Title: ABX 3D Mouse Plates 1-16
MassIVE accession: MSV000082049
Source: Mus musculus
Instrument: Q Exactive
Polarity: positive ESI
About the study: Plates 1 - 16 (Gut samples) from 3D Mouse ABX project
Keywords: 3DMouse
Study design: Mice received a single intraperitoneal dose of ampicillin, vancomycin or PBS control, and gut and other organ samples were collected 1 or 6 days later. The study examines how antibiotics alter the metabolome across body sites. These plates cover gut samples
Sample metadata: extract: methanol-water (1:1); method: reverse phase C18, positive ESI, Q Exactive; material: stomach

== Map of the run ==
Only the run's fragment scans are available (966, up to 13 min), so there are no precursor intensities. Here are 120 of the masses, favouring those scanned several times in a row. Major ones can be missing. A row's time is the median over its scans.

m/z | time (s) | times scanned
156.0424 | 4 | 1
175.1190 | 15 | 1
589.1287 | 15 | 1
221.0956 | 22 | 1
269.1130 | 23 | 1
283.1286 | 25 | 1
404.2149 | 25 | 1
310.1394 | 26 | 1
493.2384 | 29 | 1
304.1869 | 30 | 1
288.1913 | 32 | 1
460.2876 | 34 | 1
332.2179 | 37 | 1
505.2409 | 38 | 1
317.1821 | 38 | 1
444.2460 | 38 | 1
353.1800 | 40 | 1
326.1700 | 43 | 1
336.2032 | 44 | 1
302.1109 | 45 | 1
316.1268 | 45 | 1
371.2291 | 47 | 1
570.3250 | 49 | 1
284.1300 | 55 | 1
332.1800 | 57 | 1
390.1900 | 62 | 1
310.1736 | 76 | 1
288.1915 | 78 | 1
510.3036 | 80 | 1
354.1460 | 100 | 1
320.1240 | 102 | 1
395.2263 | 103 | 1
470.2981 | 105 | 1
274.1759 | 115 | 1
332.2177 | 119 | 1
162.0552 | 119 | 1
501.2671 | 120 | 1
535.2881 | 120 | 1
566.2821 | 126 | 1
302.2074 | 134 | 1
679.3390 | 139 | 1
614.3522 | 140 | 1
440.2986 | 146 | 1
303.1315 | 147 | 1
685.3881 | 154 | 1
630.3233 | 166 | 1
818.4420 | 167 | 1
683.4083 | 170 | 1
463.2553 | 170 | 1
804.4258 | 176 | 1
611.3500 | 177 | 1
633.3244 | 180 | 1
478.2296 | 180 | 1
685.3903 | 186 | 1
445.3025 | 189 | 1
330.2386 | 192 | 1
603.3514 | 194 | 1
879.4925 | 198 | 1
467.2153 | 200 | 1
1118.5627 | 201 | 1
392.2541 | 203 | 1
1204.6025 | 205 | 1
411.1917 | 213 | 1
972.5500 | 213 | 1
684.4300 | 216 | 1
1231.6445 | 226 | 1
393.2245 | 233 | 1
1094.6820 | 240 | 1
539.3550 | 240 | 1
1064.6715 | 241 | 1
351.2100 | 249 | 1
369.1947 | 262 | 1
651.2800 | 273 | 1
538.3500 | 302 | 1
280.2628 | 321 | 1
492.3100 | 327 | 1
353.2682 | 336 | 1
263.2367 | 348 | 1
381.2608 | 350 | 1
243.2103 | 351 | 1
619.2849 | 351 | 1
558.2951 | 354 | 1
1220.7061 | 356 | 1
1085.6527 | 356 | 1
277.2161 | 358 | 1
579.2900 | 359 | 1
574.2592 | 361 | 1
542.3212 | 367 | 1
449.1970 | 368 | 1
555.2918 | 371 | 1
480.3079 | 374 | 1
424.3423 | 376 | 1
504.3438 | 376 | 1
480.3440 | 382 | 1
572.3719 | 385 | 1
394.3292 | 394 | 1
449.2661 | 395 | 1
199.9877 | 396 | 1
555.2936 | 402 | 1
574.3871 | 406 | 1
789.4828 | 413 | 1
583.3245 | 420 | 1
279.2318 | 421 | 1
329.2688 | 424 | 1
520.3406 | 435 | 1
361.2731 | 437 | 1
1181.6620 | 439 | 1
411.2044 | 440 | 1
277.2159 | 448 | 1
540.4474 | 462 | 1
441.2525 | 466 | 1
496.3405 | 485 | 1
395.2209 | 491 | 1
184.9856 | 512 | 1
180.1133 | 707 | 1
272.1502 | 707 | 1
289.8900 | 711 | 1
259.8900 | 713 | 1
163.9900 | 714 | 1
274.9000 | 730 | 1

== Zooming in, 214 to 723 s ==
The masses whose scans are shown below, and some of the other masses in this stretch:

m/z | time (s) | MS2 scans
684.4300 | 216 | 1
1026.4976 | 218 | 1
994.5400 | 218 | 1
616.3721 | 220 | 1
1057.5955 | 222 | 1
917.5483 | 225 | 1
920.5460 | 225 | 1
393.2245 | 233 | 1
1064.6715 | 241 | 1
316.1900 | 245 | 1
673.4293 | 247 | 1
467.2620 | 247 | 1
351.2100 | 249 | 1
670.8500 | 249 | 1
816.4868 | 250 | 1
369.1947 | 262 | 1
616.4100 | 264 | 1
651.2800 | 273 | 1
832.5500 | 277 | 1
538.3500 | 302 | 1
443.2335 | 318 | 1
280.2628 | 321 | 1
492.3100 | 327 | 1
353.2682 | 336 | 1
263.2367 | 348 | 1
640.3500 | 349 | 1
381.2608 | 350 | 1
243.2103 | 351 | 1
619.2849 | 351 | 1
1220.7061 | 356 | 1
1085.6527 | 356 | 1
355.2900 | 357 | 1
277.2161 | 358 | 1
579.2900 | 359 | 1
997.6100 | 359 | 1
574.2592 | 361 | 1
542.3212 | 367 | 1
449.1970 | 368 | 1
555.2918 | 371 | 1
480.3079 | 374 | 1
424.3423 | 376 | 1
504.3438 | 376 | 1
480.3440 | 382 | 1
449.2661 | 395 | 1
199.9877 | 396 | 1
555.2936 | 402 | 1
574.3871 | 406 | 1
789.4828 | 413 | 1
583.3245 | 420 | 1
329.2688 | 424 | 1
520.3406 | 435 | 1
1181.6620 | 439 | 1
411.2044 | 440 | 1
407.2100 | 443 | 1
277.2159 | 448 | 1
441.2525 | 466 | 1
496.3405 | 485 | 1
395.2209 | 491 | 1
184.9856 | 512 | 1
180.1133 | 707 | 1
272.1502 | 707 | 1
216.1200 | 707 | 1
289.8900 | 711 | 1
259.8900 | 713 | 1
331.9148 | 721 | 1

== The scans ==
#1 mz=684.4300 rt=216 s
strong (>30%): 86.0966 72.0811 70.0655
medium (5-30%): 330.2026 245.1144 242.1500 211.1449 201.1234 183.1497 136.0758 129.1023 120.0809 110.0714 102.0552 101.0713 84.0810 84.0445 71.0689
Best ion formula, uncertain: C32H58N7O9+. (p = 0.66).
Peaks: m/z 70.0655 C4H8N+ | m/z 72.0811 C4H10N+ | m/z 84.0445 C4H6NO+ | m/z 84.0810 C5H10N+ | m/z 86.0966 C5H12N+ | m/z 101.0713 C4H9N2O+ | m/z 102.0552 C4H8NO2+ | m/z 110.0714 C5H8N3+ | m/z 120.0809 C8H10N+ | m/z 129.1023 C6H13N2O+ | m/z 136.0758 C8H10NO+ | m/z 183.1497 C10H19N2O+ | m/z 201.1234 C9H17N2O3+ | m/z 211.1449 C11H19N2O2+ | m/z 242.1500 C11H20N3O3+

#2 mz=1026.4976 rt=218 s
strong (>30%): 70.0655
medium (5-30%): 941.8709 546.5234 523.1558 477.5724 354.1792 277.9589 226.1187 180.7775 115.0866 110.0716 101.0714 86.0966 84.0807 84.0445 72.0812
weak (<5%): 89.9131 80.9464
Likely formula C23H32N6O7 ([2M+NH4]+, ion C46H68N13O14+). Another ion of the same compound would help confirm this. (p = 0.73).
Peaks: m/z 70.0655 C4H8N+ | m/z 72.0812 C4H10N+ | m/z 84.0445 C4H6NO+ | m/z 84.0807 C5H10N+ | m/z 86.0966 C5H12N+ | m/z 101.0714 C4H9N2O+ | m/z 110.0716 C5H8N3+ | m/z 115.0866 C5H11N2O+ | m/z 226.1187 C10H16N3O3+

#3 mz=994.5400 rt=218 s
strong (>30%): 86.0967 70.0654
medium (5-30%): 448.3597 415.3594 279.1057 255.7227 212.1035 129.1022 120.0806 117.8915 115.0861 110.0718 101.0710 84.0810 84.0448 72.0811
Small ions: 120.0806 C8H10N+, 115.0861 C5H11N2O+, 101.0710 C4H9N2O+, 86.0967 C5H12N+, 84.0810 C5H10N+, 84.0448 C4H6NO+, 72.0811 C4H10N+, 70.0654 C4H8N+. No formula scored well. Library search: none.

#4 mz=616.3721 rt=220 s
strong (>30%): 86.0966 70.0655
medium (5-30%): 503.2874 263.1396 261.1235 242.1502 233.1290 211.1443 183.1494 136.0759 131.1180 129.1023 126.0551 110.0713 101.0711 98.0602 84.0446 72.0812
Likely formula C32H49N5O7 ([M+H]+, ion C32H50N5O7+). (p = 0.80).
Peaks: m/z 70.0655 C4H8N+ | m/z 72.0812 C4H10N+ | m/z 84.0446 C4H6NO+ | m/z 86.0966 C5H12N+ | m/z 98.0602 C5H8NO+ | m/z 101.0711 C4H9N2O+ | m/z 110.0713 C5H8N3+ | m/z 126.0551 C6H8NO2+ | m/z 129.1023 C6H13N2O+ | m/z 131.1180 C6H15N2O+ | m/z 136.0759 C8H10NO+ | m/z 183.1494 C10H19N2O+ | m/z 211.1443 C11H19N2O2+ | m/z 233.1290 C13H17N2O2+ | m/z 242.1502 C11H20N3O3+ | m/z 261.1235 C14H17N2O3+ | m/z 263.1396 C14H19N2O3+ | m/z 503.2874 C26H39N4O6+

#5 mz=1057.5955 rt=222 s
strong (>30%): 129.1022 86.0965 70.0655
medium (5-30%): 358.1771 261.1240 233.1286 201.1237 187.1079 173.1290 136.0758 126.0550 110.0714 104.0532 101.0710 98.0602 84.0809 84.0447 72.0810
Small ions: 173.1290 C8H17N2O2+, 136.0758 C8H10NO+, 126.0550 C6H8NO2+, 110.0714 C5H8N3+, 101.0710 C4H9N2O+, 98.0602 C5H8NO+, 86.0965 C5H12N+, 84.0809 C5H10N+, 84.0447 C4H6NO+, 72.0810 C4H10N+, 70.0655 C4H8N+. No formula scored well. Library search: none.

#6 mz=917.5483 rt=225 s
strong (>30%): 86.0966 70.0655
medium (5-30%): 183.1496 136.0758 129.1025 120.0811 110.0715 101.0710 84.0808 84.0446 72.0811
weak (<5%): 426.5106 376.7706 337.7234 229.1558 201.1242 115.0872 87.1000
Small ions: 136.0758 C8H10NO+, 129.1025 C6H13N2O+, 120.0811 C8H10N+, 110.0715 C5H8N3+, 101.0710 C4H9N2O+, 86.0966 C5H12N+, 84.0808 C5H10N+, 84.0446 C4H6NO+, 72.0811 C4H10N+, 70.0655 C4H8N+. No formula scored well. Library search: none.

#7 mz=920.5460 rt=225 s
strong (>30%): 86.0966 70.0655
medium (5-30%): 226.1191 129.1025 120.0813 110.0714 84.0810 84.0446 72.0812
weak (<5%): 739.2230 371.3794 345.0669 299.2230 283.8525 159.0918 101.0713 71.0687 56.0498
Small ions: 129.1025 C6H13N2O+, 120.0813 C8H10N+, 110.0714 C5H8N3+, 86.0966 C5H12N+, 84.0810 C5H10N+, 84.0446 C4H6NO+, 72.0812 C4H10N+, 70.0655 C4H8N+. No formula scored well. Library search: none.

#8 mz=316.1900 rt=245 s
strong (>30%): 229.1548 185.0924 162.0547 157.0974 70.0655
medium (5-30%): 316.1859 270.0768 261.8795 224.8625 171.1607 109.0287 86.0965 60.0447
Small ions: 171.1607 C8H19N4+, 109.0287 C6H5O2+, 86.0965 C5H12N+, 70.0655 C4H8N+, 60.0447 C2H6NO+. No formula scored well. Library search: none.

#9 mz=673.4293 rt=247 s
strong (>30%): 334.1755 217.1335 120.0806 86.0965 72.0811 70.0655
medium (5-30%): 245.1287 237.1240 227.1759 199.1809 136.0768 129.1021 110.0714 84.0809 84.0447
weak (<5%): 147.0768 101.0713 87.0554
Small ions: 120.0806 C8H10N+, 110.0714 C5H8N3+, 86.0965 C5H12N+, 84.0809 C5H10N+, 84.0447 C4H6NO+, 72.0811 C4H10N+, 70.0655 C4H8N+. No formula scored well. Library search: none.

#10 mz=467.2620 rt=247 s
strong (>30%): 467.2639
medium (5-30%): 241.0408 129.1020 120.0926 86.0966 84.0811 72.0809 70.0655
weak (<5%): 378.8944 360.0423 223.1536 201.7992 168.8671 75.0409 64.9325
Likely formula C24H36N4O4 ([M+Na]+, ion C24H36N4NaO4+). Another ion of the same compound would help confirm this. (p = 0.90).
Peaks: m/z 70.0655 C4H8N+ | m/z 72.0809 C4H10N+ | m/z 84.0811 C5H10N+ | m/z 86.0966 C5H12N+ | m/z 120.0926 C9H12+• | m/z 129.1020 C6H13N2O+ | m/z 223.1536 C9H20N4NaO+ | m/z 467.2639 precursor

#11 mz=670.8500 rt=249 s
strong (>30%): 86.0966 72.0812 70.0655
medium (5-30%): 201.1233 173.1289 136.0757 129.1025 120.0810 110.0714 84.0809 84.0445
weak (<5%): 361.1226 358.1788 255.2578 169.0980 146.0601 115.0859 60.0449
Small ions: 173.1289 C8H17N2O2+, 136.0757 C8H10NO+, 129.1025 C6H13N2O+, 120.0810 C8H10N+, 110.0714 C5H8N3+, 86.0966 C5H12N+, 84.0809 C5H10N+, 84.0445 C4H6NO+, 72.0812 C4H10N+, 70.0655 C4H8N+. No formula scored well. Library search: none.

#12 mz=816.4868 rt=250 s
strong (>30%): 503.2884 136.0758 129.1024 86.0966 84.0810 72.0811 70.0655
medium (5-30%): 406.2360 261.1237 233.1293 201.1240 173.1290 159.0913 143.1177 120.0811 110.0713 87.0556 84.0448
Small ions: 173.1290 C8H17N2O2+, 159.0913 C10H11N2+, 136.0758 C8H10NO+, 129.1024 C6H13N2O+, 120.0811 C8H10N+, 110.0713 C5H8N3+, 87.0556 C3H7N2O+, 86.0966 C5H12N+, 84.0810 C5H10N+, 84.0448 C4H6NO+, 72.0811 C4H10N+, 70.0655 C4H8N+. No formula scored well. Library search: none.

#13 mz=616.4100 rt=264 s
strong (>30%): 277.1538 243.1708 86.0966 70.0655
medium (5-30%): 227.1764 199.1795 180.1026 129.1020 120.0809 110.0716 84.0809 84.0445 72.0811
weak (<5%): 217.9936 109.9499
Small ions: 120.0809 C8H10N+, 110.0716 C5H8N3+, 86.0966 C5H12N+, 84.0809 C5H10N+, 84.0445 C4H6NO+, 72.0811 C4H10N+, 70.0655 C4H8N+. Formula candidates: C38H54N3O4+ 0.13. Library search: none.

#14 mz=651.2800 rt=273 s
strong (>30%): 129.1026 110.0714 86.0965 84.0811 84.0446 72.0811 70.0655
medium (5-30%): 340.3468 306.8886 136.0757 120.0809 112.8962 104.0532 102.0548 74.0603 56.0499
Small ions: 136.0757 C8H10NO+, 129.1026 C6H13N2O+, 120.0809 C8H10N+, 110.0714 C5H8N3+, 102.0548 C4H8NO2+, 86.0965 C5H12N+, 84.0811 C5H10N+, 84.0446 C4H6NO+, 74.0603 C3H8NO+, 72.0811 C4H10N+, 70.0655 C4H8N+, 56.0499 C3H6N+. No formula scored well. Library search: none.

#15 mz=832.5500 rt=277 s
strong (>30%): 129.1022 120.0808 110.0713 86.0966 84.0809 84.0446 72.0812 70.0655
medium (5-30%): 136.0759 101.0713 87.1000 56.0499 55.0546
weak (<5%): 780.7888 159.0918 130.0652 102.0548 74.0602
Small ions: 136.0759 C8H10NO+, 120.0808 C8H10N+, 110.0713 C5H8N3+, 101.0713 C4H9N2O+, 86.0966 C5H12N+, 84.0809 C5H10N+, 84.0446 C4H6NO+, 72.0812 C4H10N+, 70.0655 C4H8N+, 56.0499 C3H6N+, 55.0546 C4H7+. No formula scored well. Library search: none.

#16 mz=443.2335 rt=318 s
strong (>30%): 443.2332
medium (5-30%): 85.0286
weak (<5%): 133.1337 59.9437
Best ion formula, uncertain: C28H31N2O3+. (p = 0.51).
Peaks: m/z 85.0286 C4H5O2+ | m/z 133.1337 C6H17N2O+ | m/z 443.2332 precursor

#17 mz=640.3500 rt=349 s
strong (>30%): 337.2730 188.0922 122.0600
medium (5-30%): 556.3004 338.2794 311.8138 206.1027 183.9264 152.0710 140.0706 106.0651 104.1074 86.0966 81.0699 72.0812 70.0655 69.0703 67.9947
Small ions: 152.0710 C8H10NO2+, 122.0600 C7H8NO+, 106.0651 C7H8N+, 104.1074 C5H14NO+, 86.0966 C5H12N+, 81.0699 C6H9+, 72.0812 C4H10N+, 70.0655 C4H8N+, 69.0703 C5H9+. No formula scored well. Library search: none.

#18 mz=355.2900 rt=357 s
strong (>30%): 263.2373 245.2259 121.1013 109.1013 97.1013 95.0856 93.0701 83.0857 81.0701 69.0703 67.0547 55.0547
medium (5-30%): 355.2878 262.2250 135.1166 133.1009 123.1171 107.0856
Small ions: 135.1166 C10H15+, 133.1009 C10H13+, 123.1171 C9H15+, 121.1013 C9H13+, 109.1013 C8H13+, 107.0856 C8H11+, 97.1013 C7H13+, 95.0856 C7H11+, 93.0701 C7H9+, 83.0857 C6H11+, 81.0701 C6H9+, 69.0703 C5H9+, 67.0547 C5H7+, 55.0547 C4H7+. No formula scored well. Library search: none.

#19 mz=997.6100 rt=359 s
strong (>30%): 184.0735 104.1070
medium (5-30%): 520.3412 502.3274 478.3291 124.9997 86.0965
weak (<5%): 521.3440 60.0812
Small ions: 104.1070 C5H14NO+, 86.0965 C5H12N+. No formula scored well. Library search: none.

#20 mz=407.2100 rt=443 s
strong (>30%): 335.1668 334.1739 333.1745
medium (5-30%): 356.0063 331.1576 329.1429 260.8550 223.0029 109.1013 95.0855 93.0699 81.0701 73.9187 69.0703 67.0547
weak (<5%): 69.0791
Small ions: 109.1013 C8H13+, 95.0855 C7H11+, 93.0699 C7H9+, 81.0701 C6H9+, 69.0703 C5H9+, 67.0547 C5H7+. No formula scored well. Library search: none.

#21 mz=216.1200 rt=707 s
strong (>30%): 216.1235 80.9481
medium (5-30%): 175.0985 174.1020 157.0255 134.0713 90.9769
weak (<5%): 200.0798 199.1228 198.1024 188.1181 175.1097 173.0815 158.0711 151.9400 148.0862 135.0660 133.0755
Small ions: 134.0713 C7H8N3+, 133.0755 C8H9N2+. No formula scored well. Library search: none.

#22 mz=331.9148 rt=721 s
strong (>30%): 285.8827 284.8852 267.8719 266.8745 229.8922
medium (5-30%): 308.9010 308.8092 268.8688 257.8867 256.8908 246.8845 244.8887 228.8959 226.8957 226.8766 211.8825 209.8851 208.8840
Reads as inorganic or metal-containing ion. (p = 0.80)

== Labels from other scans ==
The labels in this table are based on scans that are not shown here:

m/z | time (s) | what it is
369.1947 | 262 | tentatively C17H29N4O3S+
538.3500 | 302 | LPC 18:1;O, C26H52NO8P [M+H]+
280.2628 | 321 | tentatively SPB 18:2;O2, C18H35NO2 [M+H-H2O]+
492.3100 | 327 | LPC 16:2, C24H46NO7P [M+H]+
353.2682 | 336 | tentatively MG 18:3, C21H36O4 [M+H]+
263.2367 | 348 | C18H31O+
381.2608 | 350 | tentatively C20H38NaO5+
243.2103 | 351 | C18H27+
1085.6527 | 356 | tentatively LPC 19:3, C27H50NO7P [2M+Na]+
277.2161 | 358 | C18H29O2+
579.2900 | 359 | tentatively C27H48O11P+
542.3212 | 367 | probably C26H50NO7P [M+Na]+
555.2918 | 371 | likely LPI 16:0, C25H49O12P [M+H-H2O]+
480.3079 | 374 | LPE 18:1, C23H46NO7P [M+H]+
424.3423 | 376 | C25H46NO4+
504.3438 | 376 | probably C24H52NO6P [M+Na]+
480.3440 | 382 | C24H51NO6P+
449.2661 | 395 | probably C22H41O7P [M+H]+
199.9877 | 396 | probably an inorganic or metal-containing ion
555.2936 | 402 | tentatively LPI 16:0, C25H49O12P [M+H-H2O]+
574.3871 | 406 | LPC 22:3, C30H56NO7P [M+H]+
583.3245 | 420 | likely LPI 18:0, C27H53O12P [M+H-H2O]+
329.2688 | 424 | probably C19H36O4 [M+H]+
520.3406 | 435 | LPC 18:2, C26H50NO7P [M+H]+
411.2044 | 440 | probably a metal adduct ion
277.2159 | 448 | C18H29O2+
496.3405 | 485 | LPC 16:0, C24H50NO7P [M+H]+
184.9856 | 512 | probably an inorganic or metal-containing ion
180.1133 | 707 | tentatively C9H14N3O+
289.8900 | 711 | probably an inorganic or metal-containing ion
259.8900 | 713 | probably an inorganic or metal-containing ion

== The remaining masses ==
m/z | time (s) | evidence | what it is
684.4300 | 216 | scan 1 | tentatively C32H58N7O9+
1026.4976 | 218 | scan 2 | probably C23H32N6O7 [2M+NH4]+
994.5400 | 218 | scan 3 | unassigned
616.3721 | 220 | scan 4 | probably C32H49N5O7 [M+H]+
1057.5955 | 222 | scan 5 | unassigned
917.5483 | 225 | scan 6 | unassigned
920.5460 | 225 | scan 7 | unassigned
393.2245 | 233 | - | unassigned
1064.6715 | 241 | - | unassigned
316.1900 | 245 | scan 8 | unassigned
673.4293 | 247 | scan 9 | unassigned
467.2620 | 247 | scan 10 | probably C24H36N4O4 [M+Na]+
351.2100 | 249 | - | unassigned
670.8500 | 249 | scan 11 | unassigned
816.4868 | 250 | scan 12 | unassigned
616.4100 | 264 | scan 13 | unassigned
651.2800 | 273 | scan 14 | unassigned
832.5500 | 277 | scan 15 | unassigned
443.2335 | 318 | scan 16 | tentatively C28H31N2O3+
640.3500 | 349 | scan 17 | unassigned
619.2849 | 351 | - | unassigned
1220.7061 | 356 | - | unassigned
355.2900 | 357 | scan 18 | unassigned
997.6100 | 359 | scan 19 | unassigned
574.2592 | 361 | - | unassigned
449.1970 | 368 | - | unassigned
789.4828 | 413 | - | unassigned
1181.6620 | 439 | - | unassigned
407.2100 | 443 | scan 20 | unassigned
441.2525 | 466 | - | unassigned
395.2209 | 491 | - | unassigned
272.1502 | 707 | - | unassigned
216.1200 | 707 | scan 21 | unassigned
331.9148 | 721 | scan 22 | probably an inorganic or metal-containing ion